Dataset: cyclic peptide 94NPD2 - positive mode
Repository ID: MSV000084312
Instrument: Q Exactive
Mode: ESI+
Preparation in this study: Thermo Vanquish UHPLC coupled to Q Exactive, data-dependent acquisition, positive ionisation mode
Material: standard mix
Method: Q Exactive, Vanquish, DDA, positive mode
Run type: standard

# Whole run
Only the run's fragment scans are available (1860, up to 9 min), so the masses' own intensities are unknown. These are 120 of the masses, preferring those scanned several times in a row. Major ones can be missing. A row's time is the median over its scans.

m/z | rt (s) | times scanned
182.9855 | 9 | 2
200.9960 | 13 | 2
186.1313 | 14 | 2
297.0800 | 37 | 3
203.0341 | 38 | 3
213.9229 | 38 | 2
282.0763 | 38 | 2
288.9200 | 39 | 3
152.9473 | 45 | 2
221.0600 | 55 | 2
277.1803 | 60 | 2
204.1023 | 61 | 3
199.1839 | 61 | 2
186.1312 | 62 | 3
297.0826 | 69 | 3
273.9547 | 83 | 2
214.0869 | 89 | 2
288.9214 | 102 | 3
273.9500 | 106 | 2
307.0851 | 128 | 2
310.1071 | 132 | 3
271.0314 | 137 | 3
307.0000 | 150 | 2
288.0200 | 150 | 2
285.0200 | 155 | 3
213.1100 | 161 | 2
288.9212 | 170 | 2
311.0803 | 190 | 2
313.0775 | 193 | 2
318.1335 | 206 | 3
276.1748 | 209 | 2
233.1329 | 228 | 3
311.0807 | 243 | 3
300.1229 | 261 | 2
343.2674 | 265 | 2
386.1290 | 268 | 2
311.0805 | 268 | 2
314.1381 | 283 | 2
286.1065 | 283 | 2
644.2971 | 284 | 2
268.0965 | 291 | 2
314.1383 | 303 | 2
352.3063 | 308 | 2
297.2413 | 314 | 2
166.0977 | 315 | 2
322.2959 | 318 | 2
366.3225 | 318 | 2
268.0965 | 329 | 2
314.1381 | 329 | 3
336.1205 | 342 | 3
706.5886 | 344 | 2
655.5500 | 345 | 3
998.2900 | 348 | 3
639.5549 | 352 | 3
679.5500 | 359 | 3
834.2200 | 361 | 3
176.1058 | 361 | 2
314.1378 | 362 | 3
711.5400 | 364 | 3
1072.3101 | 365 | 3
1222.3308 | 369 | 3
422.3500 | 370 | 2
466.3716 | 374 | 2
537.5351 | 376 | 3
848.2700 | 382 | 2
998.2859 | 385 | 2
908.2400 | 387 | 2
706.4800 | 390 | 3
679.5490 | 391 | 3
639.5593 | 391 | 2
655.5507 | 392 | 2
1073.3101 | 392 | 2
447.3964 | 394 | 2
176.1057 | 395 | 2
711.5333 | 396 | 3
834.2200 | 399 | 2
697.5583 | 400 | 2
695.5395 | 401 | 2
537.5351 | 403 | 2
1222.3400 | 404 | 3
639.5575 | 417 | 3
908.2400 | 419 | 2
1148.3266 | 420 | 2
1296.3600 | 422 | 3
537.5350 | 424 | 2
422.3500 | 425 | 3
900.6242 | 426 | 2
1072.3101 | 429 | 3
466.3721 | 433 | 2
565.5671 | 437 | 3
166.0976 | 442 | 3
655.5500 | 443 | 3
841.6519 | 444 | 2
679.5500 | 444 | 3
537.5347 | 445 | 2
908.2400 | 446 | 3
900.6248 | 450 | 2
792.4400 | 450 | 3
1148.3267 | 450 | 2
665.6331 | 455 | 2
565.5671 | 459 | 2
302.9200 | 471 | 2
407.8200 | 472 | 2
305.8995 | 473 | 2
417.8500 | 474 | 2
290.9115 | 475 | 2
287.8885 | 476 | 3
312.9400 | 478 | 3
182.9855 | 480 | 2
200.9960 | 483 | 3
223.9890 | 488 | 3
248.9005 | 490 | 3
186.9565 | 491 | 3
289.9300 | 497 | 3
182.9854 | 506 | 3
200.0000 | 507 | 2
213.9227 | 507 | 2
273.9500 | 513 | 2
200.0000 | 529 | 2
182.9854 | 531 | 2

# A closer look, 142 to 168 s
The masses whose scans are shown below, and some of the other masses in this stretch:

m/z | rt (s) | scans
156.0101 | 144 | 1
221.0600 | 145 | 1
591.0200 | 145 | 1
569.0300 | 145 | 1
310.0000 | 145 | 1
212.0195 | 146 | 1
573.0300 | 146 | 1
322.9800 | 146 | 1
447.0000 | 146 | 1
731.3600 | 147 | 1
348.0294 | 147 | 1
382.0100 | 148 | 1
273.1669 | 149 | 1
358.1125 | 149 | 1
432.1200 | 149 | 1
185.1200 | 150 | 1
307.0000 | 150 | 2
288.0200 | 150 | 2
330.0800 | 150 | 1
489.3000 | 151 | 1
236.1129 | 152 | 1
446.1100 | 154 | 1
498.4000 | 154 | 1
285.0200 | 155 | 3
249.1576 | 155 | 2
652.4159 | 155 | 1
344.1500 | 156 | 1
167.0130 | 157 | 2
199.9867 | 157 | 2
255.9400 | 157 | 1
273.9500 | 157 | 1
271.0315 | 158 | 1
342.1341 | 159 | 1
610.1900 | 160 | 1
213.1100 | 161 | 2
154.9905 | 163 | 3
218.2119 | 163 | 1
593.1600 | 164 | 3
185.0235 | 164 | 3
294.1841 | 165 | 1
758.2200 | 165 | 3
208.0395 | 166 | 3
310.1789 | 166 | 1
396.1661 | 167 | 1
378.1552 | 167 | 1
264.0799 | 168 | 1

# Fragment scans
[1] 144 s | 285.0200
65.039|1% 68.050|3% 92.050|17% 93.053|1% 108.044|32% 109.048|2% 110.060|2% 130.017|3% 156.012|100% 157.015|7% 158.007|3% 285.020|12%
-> Ion formula C10H10ClN4O2S+; adduct and structure open. Estimated probability 1.00.
Assigned peaks: 92.050 = C6H6N+; 108.044 = C6H6NO+; 156.012 = C6H6NO2S+; 285.020 = precursor

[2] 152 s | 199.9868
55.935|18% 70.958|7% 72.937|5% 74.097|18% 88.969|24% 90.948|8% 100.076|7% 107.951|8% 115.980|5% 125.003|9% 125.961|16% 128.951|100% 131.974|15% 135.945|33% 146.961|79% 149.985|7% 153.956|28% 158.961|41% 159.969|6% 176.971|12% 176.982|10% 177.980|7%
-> Likely inorganic or metal-containing ion. Estimated probability 0.80.

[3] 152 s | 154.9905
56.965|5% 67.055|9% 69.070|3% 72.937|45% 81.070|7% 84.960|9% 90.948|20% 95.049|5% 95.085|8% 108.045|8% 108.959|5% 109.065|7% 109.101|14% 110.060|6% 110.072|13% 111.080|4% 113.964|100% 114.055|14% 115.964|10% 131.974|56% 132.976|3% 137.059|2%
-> Likely inorganic or metal-containing ion. Estimated probability 0.80.

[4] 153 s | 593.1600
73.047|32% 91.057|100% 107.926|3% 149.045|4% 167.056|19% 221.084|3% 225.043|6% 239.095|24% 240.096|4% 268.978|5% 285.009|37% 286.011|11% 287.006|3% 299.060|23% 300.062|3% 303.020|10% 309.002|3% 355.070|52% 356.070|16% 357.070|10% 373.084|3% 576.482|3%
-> Likely siloxane background ion. Estimated probability 0.95.

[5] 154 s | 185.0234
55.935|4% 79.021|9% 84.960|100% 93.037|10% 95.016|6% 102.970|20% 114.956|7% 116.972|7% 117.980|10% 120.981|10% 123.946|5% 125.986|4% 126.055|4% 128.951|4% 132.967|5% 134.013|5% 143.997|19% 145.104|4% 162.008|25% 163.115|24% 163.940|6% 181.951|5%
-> Likely calcium adduct ion: CaC5H9N2O3+. This scan alone may not settle the call. Estimated probability 0.91.

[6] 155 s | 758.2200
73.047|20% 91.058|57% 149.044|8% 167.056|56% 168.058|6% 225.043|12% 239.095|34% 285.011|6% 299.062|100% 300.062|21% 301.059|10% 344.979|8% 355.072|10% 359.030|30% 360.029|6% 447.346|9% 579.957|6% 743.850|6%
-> Likely siloxane background ion. Estimated probability 0.95.

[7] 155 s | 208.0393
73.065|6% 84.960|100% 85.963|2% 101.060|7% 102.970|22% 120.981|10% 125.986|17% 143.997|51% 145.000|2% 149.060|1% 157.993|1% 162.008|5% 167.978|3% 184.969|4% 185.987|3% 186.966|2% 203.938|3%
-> Likely calcium adduct ion: CaC7H10N3O2+. Estimated probability 0.80.

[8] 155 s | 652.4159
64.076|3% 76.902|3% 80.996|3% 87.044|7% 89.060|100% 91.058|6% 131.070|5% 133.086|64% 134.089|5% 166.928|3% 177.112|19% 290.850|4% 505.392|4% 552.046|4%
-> C28H58O15, [M+NH4]+: HO-PEG14-OH or an isomer (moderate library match). OCCOCCOCCOCCOCCOCCOCCOCCOCCOCCOCCOCCOCCOCCO.
Assigned peaks: 87.044 = C4H7O2+; 89.060 = C4H9O2+; 131.070 = C6H11O3+; 133.086 = C6H13O3+; 177.112 = C8H17O4+

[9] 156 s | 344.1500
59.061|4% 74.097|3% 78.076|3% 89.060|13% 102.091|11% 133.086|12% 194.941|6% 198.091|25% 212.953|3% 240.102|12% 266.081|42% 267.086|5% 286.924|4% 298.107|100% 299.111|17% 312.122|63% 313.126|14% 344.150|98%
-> Likely formula C19H21NO5 ([M+H]+, ion C19H22NO5+). Estimated probability 0.91.
Assigned peaks: 102.091 = C5H12NO+; 198.091 = C13H12NO+; 240.102 = C15H14NO2+; 266.081 = C16H12NO3+; 298.107 = C17H16NO4+ (C2H6O lost); 312.122 = C18H18NO4+ (CH4O lost); 344.150 = precursor

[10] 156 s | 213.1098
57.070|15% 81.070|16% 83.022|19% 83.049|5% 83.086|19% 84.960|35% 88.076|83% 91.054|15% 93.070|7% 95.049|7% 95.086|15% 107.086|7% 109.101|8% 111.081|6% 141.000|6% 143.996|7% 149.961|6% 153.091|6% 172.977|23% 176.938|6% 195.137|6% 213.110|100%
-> Tentative composition C9H18NaO4+. This ion alone may not settle the call.

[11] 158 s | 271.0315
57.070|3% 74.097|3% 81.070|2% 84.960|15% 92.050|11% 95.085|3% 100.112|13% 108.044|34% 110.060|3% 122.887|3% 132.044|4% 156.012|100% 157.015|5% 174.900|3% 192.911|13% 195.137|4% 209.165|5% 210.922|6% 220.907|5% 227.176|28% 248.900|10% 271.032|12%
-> Likely sulfamethizole, Cc1nnc(NS(=O)(=O)c2ccc(N)cc2)s1 (C9H10N4O2S2, [M+H]+). Estimated probability 0.76. Likely class: Benzene and substituted derivatives.
Assigned peaks: 92.050 = C6H6N+; 108.044 = C6H6NO+; 132.044 = C8H6NO+; 156.012 = C6H6NO2S+; 271.032 = precursor
Chance of each structure for C9H10N4O2S2 [M+H]+: sulfamethizole, Cc1nnc(NS(=O)(=O)c2ccc(N)cc2)s1 0.76; Cc1nsc(NS(=O)(=O)c2ccc(N)cc2)n1 0.07; other 0.17

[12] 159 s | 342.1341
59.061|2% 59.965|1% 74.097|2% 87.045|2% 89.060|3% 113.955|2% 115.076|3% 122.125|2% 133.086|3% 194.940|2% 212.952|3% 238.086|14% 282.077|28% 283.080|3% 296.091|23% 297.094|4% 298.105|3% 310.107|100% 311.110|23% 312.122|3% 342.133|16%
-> Tentative composition C19H20NO5+. Estimated probability 0.60.
Assigned peaks: 238.086 = C15H12NO2+; 282.077 = C16H12NO4+ (C3H8O lost); 296.091 = C17H14NO4+ (C2H6O lost); 310.107 = C18H16NO4+ (CH4O lost); 342.133 = precursor

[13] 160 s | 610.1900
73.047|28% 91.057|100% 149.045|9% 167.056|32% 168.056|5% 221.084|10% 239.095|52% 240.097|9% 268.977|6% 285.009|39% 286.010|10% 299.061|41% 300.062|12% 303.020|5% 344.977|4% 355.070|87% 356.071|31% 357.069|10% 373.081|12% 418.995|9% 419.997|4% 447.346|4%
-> Likely siloxane background ion. Estimated probability 0.95.

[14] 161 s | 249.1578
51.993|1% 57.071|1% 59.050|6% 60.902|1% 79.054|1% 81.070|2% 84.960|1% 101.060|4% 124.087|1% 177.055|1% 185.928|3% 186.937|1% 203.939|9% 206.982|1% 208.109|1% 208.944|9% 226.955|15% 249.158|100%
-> Likely inorganic or metal-containing ion. Estimated probability 0.80.

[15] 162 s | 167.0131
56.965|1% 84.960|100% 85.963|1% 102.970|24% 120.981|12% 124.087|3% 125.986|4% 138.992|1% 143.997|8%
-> Likely inorganic or metal-containing ion. Estimated probability 0.80.

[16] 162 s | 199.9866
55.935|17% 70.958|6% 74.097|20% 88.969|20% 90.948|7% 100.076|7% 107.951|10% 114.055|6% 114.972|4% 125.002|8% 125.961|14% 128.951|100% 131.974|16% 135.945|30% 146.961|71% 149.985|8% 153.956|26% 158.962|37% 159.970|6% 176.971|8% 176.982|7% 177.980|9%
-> Likely inorganic or metal-containing ion. Estimated probability 0.80.

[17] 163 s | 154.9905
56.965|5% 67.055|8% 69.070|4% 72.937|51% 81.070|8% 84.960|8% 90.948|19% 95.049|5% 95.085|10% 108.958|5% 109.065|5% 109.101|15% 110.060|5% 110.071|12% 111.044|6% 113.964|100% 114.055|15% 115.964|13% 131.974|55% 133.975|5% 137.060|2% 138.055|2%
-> Likely iron adduct ion: FeC4H7N2O+. This scan alone may not settle the call. Estimated probability 0.94.

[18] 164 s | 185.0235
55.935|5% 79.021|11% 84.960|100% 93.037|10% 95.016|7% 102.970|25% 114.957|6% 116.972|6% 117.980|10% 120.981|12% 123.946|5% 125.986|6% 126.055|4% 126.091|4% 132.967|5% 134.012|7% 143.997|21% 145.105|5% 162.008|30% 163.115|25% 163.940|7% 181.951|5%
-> Likely calcium adduct ion: CaC5H9N2O3+. This scan alone may not settle the call. Estimated probability 0.91.

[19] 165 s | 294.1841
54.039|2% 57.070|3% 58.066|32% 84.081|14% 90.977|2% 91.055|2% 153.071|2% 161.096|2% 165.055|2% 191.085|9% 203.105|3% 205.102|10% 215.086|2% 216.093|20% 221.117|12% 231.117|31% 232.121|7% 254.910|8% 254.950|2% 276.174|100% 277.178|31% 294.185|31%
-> Likely E-10-Hydroxyamitriptyline, CN(C)CCC=C1c2ccccc2CC(O)c2ccccc21 (C20H23NO, [M+H]+). Estimated probability 0.72.
Assigned peaks: 58.066 = C3H8N+ dimethyliminium; 84.081 = C5H10N+; 191.085 = C15H11+; 205.102 = C16H13+ (C4H11NO lost); 216.093 = C17H12+•; 231.117 = C18H15+; 276.174 = C20H22N+ (H2O lost); 294.185 = precursor
Chance of each structure for C20H23NO [M+H]+: E-10-Hydroxyamitriptyline, CN(C)CCC=C1c2ccccc2CC(O)c2ccccc21 0.72; CN(C)CCCC1(O)c2ccccc2C=Cc2ccccc21 0.05; other 0.23

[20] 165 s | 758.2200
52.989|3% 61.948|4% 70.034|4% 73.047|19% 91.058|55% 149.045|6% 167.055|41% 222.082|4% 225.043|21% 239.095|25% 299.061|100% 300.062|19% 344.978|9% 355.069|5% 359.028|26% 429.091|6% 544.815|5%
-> Likely siloxane background ion. Estimated probability 0.95.

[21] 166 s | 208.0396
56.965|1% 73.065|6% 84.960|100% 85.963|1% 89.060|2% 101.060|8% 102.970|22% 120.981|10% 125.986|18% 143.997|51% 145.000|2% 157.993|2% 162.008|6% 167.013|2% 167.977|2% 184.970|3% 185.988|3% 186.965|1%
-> Likely calcium adduct ion: CaC7H10N3O2+. Estimated probability 0.80.

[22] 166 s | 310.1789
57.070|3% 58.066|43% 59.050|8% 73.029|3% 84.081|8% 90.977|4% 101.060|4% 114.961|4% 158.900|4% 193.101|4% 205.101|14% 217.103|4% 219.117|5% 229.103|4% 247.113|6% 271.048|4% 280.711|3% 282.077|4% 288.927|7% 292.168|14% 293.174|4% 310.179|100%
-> Tentative composition C20H24NO2+. Estimated probability 0.74.
Assigned peaks: 57.070 = C4H9+; 58.066 = C3H8N+; 59.050 = C3H7O+; 73.029 = C3H5O2+; 84.081 = C5H10N+; 101.060 = C5H9O2+; 193.101 = C15H13+; 205.101 = C16H13+; 217.103 = C17H13+; 219.117 = C17H15+ (C3H9NO2 lost); 229.103 = C18H13+; 247.113 = C18H15O+; 292.168 = C20H22NO+ (H2O lost); 310.179 = precursor

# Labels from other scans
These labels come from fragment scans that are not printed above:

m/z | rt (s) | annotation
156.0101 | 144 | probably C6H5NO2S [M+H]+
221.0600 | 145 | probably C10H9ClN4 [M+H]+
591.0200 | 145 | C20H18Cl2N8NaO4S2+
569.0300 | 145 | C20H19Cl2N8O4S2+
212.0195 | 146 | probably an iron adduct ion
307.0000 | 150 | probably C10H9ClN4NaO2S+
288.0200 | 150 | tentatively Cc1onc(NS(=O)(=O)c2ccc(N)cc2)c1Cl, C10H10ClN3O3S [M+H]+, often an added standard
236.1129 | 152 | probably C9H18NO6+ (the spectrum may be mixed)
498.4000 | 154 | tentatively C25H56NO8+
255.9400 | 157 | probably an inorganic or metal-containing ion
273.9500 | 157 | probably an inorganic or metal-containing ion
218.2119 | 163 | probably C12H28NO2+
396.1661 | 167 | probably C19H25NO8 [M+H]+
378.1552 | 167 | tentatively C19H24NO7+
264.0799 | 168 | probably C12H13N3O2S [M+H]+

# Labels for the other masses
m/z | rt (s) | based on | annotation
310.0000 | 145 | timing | probably [M+Na]+ of the molecule that gives 288.0200 (tentatively Cc1onc(NS(=O)(=O)c2ccc(N)cc2)c1Cl), often an added standard
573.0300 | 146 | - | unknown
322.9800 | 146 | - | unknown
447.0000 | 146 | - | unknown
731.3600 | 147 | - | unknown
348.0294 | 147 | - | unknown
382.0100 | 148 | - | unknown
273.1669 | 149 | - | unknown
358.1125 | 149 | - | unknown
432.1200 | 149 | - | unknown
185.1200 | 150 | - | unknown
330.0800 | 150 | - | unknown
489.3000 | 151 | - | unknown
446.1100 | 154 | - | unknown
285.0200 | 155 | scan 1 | C10H10ClN4O2S+
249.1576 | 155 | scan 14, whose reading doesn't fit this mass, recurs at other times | unknown (perhaps background, or a peak's tail)
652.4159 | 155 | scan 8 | tentatively HO-PEG14-OH or an isomer, C28H58O15 [M+NH4]+, usually a lab contaminant
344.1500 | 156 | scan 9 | probably C19H21NO5 [M+H]+
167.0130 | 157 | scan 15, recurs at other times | probably an inorganic or metal-containing ion (perhaps background, or a peak's tail)
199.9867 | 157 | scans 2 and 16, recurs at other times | probably an inorganic or metal-containing ion (perhaps background, or a peak's tail)
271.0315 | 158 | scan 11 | likely sulfamethizole, C9H10N4O2S2 [M+H]+, often an added standard
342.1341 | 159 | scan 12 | tentatively C19H20NO5+
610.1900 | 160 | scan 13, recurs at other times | probably a siloxane background ion (perhaps background, or a peak's tail)
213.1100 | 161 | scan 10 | tentatively C9H18NaO4+
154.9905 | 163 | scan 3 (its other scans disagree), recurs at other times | probably an inorganic or metal-containing ion (perhaps background, or a peak's tail)
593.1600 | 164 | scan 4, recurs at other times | probably a siloxane background ion (perhaps background, or a peak's tail)
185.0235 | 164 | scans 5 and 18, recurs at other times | probably a calcium adduct ion (perhaps background, or a peak's tail)
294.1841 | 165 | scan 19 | likely E-10-Hydroxyamitriptyline, C20H23NO [M+H]+
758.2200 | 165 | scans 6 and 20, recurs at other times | probably a siloxane background ion (perhaps background, or a peak's tail)
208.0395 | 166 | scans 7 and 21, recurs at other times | probably a calcium adduct ion (perhaps background, or a peak's tail)
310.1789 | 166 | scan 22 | tentatively C20H24NO2+

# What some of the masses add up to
- At 150 s, 2 masses probably come from one molecule, tentatively Cc1onc(NS(=O)(=O)c2ccc(N)cc2)c1Cl (C10H10ClN3O3S), often an added standard: 288.0200 [M+H]+ and 310.0000 [M+Na]+.